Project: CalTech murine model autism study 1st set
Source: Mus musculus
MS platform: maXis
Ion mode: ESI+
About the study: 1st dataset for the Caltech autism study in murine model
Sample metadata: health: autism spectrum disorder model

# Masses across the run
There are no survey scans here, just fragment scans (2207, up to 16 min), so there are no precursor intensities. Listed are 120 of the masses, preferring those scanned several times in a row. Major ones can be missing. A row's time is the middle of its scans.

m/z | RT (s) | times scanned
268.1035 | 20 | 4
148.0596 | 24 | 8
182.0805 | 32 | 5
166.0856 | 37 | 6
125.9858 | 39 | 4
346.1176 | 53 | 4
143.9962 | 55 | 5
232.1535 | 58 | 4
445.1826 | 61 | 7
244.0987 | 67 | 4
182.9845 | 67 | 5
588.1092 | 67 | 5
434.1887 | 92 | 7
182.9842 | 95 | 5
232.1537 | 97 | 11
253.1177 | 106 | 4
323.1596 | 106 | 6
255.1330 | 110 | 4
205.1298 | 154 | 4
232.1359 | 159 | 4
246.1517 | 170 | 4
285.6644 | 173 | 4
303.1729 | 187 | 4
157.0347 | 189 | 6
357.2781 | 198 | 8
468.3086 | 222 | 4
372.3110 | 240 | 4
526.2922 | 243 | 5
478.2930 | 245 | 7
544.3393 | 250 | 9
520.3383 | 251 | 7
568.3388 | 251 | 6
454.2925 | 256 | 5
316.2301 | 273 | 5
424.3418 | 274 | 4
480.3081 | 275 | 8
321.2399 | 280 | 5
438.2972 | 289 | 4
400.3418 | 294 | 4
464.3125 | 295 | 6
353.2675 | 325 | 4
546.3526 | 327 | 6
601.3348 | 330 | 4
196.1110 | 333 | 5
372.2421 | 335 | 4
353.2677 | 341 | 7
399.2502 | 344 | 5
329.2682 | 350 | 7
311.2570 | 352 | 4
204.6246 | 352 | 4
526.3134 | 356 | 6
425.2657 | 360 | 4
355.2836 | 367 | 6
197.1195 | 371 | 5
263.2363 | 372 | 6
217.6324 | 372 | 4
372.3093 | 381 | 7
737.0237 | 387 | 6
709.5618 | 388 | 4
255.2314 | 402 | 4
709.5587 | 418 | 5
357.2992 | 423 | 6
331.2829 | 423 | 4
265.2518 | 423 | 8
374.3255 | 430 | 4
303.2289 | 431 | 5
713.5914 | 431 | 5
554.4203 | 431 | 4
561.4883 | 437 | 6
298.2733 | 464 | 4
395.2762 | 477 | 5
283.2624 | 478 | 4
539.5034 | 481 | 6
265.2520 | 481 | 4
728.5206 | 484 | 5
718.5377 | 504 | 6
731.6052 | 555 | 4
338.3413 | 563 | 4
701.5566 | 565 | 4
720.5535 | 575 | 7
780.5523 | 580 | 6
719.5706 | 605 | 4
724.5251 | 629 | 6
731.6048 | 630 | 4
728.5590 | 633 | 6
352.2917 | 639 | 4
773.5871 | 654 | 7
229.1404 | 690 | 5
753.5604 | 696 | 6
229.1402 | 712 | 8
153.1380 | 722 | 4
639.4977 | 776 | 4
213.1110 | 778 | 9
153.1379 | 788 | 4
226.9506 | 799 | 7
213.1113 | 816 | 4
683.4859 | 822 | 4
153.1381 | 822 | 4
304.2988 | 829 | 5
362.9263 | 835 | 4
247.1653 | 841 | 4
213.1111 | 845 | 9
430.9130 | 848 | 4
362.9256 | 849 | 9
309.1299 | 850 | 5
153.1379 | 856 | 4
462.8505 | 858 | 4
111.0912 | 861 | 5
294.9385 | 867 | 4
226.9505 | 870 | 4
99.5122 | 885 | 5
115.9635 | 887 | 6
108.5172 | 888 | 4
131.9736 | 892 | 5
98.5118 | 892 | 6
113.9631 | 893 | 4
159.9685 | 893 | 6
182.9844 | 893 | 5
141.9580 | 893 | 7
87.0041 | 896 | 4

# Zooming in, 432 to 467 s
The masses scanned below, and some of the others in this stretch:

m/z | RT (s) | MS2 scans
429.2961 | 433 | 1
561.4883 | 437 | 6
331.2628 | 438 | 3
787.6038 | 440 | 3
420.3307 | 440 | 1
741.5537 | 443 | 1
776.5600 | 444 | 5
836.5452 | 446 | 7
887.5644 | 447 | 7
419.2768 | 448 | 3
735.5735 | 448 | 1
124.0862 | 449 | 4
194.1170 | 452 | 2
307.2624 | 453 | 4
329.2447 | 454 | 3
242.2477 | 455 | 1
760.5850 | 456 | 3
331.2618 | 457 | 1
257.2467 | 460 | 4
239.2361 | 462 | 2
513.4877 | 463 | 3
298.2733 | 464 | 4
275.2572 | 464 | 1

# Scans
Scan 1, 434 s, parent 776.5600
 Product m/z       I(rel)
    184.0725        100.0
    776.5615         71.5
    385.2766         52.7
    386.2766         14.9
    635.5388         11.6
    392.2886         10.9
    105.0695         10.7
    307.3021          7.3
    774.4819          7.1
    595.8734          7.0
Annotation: Ion formula C45H79NO7P+; adduct and structure open. Confidence 0.96. Likely class: Glycerophospholipids.
Fragment ions:
105.0695 C8H9+
184.0725 C5H15NO4P+
385.2766 C28H35N+•
392.2886 C20H43NO4P+
635.5388 C43H71O3+
776.5615 C45H79NO7P+ (precursor)

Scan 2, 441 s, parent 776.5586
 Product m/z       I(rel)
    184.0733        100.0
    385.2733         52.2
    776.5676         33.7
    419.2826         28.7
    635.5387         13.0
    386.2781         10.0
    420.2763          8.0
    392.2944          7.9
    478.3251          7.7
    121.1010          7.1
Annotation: Ion formula C45H79NO7P+; adduct and structure open. Confidence 0.96. Likely class: Glycerophospholipids.
Fragment ions:
121.1010 C9H13+
184.0733 C5H15NO4P+
385.2733 C25H37O3+
392.2944 C27H38NO+
478.3251 C24H49NO6P+
635.5387 C43H71O3+

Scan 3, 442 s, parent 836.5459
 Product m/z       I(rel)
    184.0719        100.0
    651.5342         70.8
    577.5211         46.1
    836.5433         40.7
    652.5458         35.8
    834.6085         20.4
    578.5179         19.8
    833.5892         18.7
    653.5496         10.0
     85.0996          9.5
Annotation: Ion C46H79NO10P+, likely [M+H]+ of C46H78NO10P; structure open. Confidence 0.92. Likely class: Glycerophospholipids.
Fragment ions:
184.0719 C5H15NO4P+
577.5211 C40H67NO+•
652.5458 C39H74NO6+
836.5433 C46H79NO10P+ (precursor)

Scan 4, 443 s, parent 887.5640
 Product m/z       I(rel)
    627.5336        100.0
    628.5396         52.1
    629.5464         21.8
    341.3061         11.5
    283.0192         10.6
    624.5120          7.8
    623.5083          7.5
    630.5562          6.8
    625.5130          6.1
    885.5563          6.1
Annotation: Ion C47H84O13P+, likely [M+H]+ of C47H83O13P; structure open. Confidence 0.93. Likely class: Glycerophospholipids.
Fragment ions:
283.0192 C8H12O9P+
623.5083 C34H71O9+
627.5336 C41H71O4+
628.5396 C41H72O4+•
629.5464 C41H73O4+

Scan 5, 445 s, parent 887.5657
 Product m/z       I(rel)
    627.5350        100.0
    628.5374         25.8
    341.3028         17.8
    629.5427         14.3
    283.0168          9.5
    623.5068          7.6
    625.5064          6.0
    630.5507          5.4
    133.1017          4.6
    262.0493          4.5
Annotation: Ion C47H84O13P+, likely [M+H]+ of C47H83O13P; structure open. Confidence 0.92. Likely class: Glycerophospholipids.
Fragment ions:
133.1017 C10H13+
341.3028 C21H41O3+
623.5068 C34H71O9+
627.5350 C41H71O4+

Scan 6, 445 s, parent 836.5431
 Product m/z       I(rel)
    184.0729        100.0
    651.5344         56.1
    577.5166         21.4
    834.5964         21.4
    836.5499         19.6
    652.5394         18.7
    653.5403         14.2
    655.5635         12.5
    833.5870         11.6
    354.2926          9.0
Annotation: Lipid: PS 40:6 (C46H78NO10P, [M+H]+). Only the total of carbons and double bonds is known.
Fragment ions:
577.5166 C37H69O4+
655.5635 C43H75O4+
836.5499 C46H79NO10P+ (precursor)

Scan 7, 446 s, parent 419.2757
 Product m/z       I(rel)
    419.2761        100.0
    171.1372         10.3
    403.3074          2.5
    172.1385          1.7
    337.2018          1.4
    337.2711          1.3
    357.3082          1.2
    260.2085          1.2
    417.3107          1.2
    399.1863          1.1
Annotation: Ion formula C23H40NaO5+; adduct and structure open. Another ion of the same compound would help confirm this. Confidence 0.93.
Fragment ions:
171.1372 C10H19O2+
419.2761 C23H40NaO5+ (precursor)

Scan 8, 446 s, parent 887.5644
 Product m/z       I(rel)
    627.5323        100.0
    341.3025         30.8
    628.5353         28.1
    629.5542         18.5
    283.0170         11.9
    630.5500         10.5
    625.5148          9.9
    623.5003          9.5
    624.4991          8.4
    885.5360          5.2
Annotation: Ion C47H84O13P+, likely [M+H]+ of C47H83O13P; structure open. Confidence 0.83. Likely class: Glycerophospholipids.
Fragment ions:
341.3025 C21H41O3+
627.5323 C41H71O4+

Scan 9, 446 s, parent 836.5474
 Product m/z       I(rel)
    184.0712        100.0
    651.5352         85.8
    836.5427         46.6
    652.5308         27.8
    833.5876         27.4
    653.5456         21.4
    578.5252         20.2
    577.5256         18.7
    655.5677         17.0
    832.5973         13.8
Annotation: Ion formula C46H79NO10P+; adduct and structure open. This scan alone may not settle the call.

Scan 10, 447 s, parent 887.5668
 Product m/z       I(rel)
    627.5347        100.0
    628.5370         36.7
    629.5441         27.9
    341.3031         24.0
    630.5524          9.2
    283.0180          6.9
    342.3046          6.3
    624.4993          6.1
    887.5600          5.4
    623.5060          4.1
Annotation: Ion C47H84O13P+, likely [M+H]+ of C47H83O13P; structure open. Confidence 0.94.
Fragment ions:
341.3031 C21H41O3+
623.5060 C34H71O9+
627.5347 C41H71O4+
629.5441 C41H73O4+
887.5600 C47H84O13P+ (precursor)

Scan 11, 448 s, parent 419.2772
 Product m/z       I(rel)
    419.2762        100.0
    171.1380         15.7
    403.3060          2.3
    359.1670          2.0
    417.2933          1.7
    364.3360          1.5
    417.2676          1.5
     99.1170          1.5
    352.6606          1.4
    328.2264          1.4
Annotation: Ion formula probably C23H40NaO5+. Another ion of the same compound would help confirm this. Confidence 0.66.
Fragment ions:
99.1170 C7H15+
171.1380 C10H19O2+
419.2762 C23H40NaO5+ (precursor)

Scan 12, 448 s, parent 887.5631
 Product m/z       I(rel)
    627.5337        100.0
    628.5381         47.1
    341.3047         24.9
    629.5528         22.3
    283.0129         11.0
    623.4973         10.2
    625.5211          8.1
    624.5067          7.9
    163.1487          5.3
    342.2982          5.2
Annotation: Tentatively the lipid PI 38:4 (C47H83O13P, [M+H]+). Confidence 0.58.
Fragment ions:
283.0129 C15H8O4P+
341.3047 C21H41O3+
627.5337 C41H71O4+

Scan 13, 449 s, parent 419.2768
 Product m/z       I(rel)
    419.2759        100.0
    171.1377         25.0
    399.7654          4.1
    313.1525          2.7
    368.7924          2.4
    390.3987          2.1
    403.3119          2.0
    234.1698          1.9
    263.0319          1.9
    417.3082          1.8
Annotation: Ion formula probably C23H40NaO5+. Another ion of the same compound would help confirm this. Confidence 0.75.
Fragment ions:
171.1377 C10H19O2+
419.2759 C23H40NaO5+ (precursor)

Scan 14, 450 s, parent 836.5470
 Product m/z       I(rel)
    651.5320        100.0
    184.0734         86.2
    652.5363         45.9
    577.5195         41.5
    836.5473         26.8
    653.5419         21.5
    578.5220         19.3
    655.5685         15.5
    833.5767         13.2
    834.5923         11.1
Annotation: Ion C46H79NO10P+, likely [M+H]+ of C46H78NO10P; structure open. Confidence 0.93.
Fragment ions:
184.0734 C5H15NO4P+
836.5473 C46H79NO10P+ (precursor)

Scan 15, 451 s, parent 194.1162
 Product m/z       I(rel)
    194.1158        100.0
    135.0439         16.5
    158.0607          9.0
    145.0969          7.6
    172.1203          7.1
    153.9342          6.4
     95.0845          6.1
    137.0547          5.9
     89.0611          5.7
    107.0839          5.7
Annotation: Ion formula probably C11H16NO2+. This scan alone may not settle the call.

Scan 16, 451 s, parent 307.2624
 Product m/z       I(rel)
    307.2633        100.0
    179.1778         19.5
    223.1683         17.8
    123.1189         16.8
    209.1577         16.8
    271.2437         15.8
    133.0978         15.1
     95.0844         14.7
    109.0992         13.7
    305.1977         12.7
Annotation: Ion formula C20H35O2+; adduct and structure open.

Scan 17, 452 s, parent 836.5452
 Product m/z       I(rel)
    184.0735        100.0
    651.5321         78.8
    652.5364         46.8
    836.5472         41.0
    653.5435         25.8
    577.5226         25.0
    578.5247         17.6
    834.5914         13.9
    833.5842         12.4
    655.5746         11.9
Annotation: Lipid: PS 40:6 (C46H78NO10P, [M+H]+). Only the total of carbons and double bonds is known.
Fragment ions:
577.5226 C40H67NO+•
836.5472 C46H79NO10P+ (precursor)

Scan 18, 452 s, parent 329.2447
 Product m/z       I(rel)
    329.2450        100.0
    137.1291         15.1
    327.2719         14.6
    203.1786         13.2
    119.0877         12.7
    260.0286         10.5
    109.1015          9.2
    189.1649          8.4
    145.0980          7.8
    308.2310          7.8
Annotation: Ion formula probably C20H34NaO2+.

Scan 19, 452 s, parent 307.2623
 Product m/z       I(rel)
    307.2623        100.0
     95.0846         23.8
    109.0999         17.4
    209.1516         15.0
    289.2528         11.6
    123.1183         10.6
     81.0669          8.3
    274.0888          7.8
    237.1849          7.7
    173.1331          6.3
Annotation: Ion formula C20H35O2+; adduct and structure open.

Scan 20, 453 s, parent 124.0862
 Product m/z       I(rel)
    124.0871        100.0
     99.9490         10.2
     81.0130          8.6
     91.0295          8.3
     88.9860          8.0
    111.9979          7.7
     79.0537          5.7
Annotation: Ion formula probably C6H10N3+. This scan alone may not settle the call.

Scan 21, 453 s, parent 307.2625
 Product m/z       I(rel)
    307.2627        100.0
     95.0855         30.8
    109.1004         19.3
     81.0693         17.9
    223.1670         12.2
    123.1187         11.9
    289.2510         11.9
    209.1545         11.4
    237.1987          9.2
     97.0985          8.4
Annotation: Ion C20H35O2+, likely [M+H]+ of C20H34O2; structure open. Confidence 0.77.
Fragment ions:
81.0693 C6H9+
95.0855 C7H11+
109.1004 C8H13+
223.1670 C14H23O2+ (loss of C6H12)
289.2510 C20H33O+ (loss of H2O)
307.2627 C20H35O2+ (precursor)

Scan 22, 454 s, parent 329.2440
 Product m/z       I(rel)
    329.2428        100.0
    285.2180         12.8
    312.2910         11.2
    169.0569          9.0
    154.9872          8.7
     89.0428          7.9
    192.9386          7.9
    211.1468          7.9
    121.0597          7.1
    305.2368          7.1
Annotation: Appears at about the same time as scan 21, and the two masses fit one molecule, C20H34O2, as [M+H]+ there and [M+Na]+ here. The ion is then C20H34NaO2+.

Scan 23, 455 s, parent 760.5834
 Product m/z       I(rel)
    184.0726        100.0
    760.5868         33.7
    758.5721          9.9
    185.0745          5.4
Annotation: Fragments are those of a phosphatidylcholine. Mass fits PC 34:1, C42H82NO8P, as [M+H]+. Sum composition; the individual chains are not resolved.
Fragment ions:
184.0726 C5H15NO4P+
760.5868 C42H83NO8P+ (precursor)

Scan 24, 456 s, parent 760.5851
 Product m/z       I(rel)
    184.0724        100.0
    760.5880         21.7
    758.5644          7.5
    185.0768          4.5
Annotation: Lipid: PC 34:1 (C42H82NO8P, [M+H]+). Only the total of carbons and double bonds is known.
Fragment ions:
184.0724 C5H15NO4P+
760.5880 C42H83NO8P+ (precursor)

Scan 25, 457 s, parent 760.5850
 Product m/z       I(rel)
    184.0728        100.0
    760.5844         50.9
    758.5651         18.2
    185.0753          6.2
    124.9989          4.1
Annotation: Lipid: PC 34:1 (C42H82NO8P, [M+H]+).
Fragment ions:
124.9989 C2H6O4P+
184.0728 C5H15NO4P+
760.5844 C42H83NO8P+ (precursor)

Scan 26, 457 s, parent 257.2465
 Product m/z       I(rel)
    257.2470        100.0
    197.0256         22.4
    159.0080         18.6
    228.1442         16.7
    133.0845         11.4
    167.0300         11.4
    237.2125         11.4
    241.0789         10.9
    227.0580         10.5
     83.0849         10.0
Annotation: Ion formula C16H33O2+; adduct and structure open. This scan alone may not settle the call.

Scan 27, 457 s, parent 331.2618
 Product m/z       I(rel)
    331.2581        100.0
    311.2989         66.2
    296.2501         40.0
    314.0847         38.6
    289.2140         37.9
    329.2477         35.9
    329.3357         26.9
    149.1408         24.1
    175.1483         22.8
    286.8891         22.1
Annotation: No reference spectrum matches. No formula scored well. Neutral losses: C3H6 to 289.2140.

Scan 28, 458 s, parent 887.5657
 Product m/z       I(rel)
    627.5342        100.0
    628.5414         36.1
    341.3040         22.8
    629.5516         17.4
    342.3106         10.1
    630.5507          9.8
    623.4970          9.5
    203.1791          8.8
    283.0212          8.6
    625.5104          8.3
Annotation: Likely the lipid PI 38:4 (C47H83O13P, [M+H]+). Confidence 0.75.
Fragment ions:
203.1791 C15H23+
341.3040 C21H41O3+
627.5342 C41H71O4+
628.5414 C41H72O4+•
629.5516 C41H73O4+

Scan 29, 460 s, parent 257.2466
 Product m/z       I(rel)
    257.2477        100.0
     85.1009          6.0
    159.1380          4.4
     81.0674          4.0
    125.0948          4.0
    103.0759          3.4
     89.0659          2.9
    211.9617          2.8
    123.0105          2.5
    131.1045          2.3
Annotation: Ion formula C16H33O2+; adduct and structure open. Possibly formed in the source.

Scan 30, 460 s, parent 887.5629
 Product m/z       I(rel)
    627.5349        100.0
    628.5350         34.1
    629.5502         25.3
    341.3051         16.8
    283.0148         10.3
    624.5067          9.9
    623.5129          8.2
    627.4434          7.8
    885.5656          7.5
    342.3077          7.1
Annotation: Tentatively the lipid PI 38:4 (C47H83O13P, [M+H]+). Confidence 0.59.
Fragment ions:
283.0148 C15H8O4P+
341.3051 C21H41O3+
627.4434 C35H63O9+
627.5349 C41H71O4+
629.5502 C41H73O4+

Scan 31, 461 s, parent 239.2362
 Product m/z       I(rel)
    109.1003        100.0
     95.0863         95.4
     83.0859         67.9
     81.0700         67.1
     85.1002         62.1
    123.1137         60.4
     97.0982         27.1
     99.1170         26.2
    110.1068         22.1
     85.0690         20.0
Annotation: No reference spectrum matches. No formula scored well. Fragments with one fitting formula: 109.1003 C8H13+, 99.1170 C7H15+, 85.1002 C6H13+, 83.0859 C6H11+, 81.0700 C6H9+.

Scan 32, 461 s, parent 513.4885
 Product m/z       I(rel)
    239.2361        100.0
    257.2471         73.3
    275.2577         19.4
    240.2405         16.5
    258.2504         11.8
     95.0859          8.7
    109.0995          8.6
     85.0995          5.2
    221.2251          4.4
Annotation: Ion formula C32H65O4+; adduct and structure open. Confidence 1.00. Likely class: Fatty Acyls.
Fragment ions:
95.0859 C7H11+
221.2251 C16H29+
239.2361 C16H31O+
257.2471 C16H33O2+
275.2577 C16H35O3+

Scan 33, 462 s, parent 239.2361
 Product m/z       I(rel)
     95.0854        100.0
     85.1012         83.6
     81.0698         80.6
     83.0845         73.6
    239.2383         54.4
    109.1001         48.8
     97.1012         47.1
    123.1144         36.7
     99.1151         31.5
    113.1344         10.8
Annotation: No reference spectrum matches. Tentative formulas, best first: C16H31O+ 0.95. If C16H31O+: peaks explained: 109.1001 C8H13+, 97.1012 C7H13+, 95.0854 C7H11+, 85.1012 C6H13+, 83.0845 C6H11+, 81.0698 C6H9+.

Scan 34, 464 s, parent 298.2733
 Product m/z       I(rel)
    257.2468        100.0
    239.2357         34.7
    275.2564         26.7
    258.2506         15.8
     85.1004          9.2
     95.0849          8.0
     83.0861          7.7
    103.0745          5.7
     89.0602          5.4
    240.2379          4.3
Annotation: Ion formula C18H36NO2+; adduct and structure open. Confidence 0.95.
Fragment ions:
83.0861 C6H11+
85.1004 C6H13+
95.0849 C7H11+
103.0745 C5H11O2+
239.2357 C16H31O+ (loss of C2H5NO)
257.2468 C16H33O2+ (loss of C2H3N)

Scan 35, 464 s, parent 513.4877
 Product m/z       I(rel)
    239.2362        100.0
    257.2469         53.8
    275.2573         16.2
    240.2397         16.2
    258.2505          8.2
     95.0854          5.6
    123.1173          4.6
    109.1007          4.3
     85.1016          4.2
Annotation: Ion formula C32H65O4+; adduct and structure open. Confidence 1.00. Likely class: Fatty Acyls.
Fragment ions:
85.1016 C6H13+
95.0854 C7H11+
109.1007 C8H13+
123.1173 C9H15+
239.2362 C16H31O+
257.2469 C16H33O2+
275.2573 C16H35O3+

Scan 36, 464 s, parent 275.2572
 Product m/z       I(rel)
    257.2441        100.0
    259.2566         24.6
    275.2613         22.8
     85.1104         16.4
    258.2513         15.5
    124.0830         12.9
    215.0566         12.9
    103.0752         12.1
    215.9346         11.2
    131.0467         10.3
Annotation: Ion formula probably C16H35O3+. Possibly formed in the source.

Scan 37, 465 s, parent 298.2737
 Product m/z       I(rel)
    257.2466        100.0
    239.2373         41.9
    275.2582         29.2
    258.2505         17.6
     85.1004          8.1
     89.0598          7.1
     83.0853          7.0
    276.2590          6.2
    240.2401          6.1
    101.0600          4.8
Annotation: Ion formula C18H36NO2+; adduct and structure open. Confidence 0.95.
Fragment ions:
83.0853 C6H11+
85.1004 C6H13+
101.0600 C5H9O2+
239.2373 C16H31O+ (loss of C2H5NO)
257.2466 C16H33O2+ (loss of C2H3N)

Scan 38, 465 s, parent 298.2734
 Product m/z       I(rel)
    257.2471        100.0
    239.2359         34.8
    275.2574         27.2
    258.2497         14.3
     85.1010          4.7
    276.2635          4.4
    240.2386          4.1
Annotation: Ion formula C18H36NO2+; adduct and structure open. Confidence 0.95.
Fragment ions:
85.1010 C6H13+
239.2359 C16H31O+ (loss of C2H5NO)
257.2471 C16H33O2+ (loss of C2H3N)

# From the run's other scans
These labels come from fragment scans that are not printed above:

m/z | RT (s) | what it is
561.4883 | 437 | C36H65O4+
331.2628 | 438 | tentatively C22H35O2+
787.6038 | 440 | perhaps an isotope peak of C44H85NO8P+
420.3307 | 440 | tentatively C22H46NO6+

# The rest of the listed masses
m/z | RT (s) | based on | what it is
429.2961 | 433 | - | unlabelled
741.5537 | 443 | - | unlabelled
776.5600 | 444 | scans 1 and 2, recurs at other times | C45H79NO7P+ (perhaps background, or a peak's tail)
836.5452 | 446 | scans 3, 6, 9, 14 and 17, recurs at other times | PS 40:6, C46H78NO10P [M+H]+ (perhaps background, or a peak's tail)
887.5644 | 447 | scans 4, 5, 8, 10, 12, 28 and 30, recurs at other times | likely PI 38:4, C47H83O13P [M+H]+ (perhaps background, or a peak's tail)
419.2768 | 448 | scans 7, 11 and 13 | probably C23H40NaO5+
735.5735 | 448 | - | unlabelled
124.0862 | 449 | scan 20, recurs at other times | tentatively C6H10N3+ (perhaps background, or a peak's tail)
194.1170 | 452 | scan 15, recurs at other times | tentatively C11H16NO2+ (perhaps background, or a peak's tail)
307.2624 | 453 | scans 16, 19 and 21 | probably C20H34O2 [M+H]+
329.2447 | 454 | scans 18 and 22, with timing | probably [M+Na]+ of the molecule that gives 307.2624 (C20H34O2)
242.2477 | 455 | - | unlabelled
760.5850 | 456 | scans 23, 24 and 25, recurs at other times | PC 34:1, C42H82NO8P [M+H]+ (perhaps background, or a peak's tail)
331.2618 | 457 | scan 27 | unlabelled
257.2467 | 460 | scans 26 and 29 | probably C16H33O2+
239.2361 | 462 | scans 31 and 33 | unlabelled
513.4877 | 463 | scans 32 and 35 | C32H65O4+
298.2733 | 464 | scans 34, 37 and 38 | C18H36NO2+
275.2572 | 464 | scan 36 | tentatively C16H35O3+

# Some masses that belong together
- At 453 s, 2 masses probably come from one molecule, C20H34O2: 307.2624 [M+H]+ and 329.2447 [M+Na]+.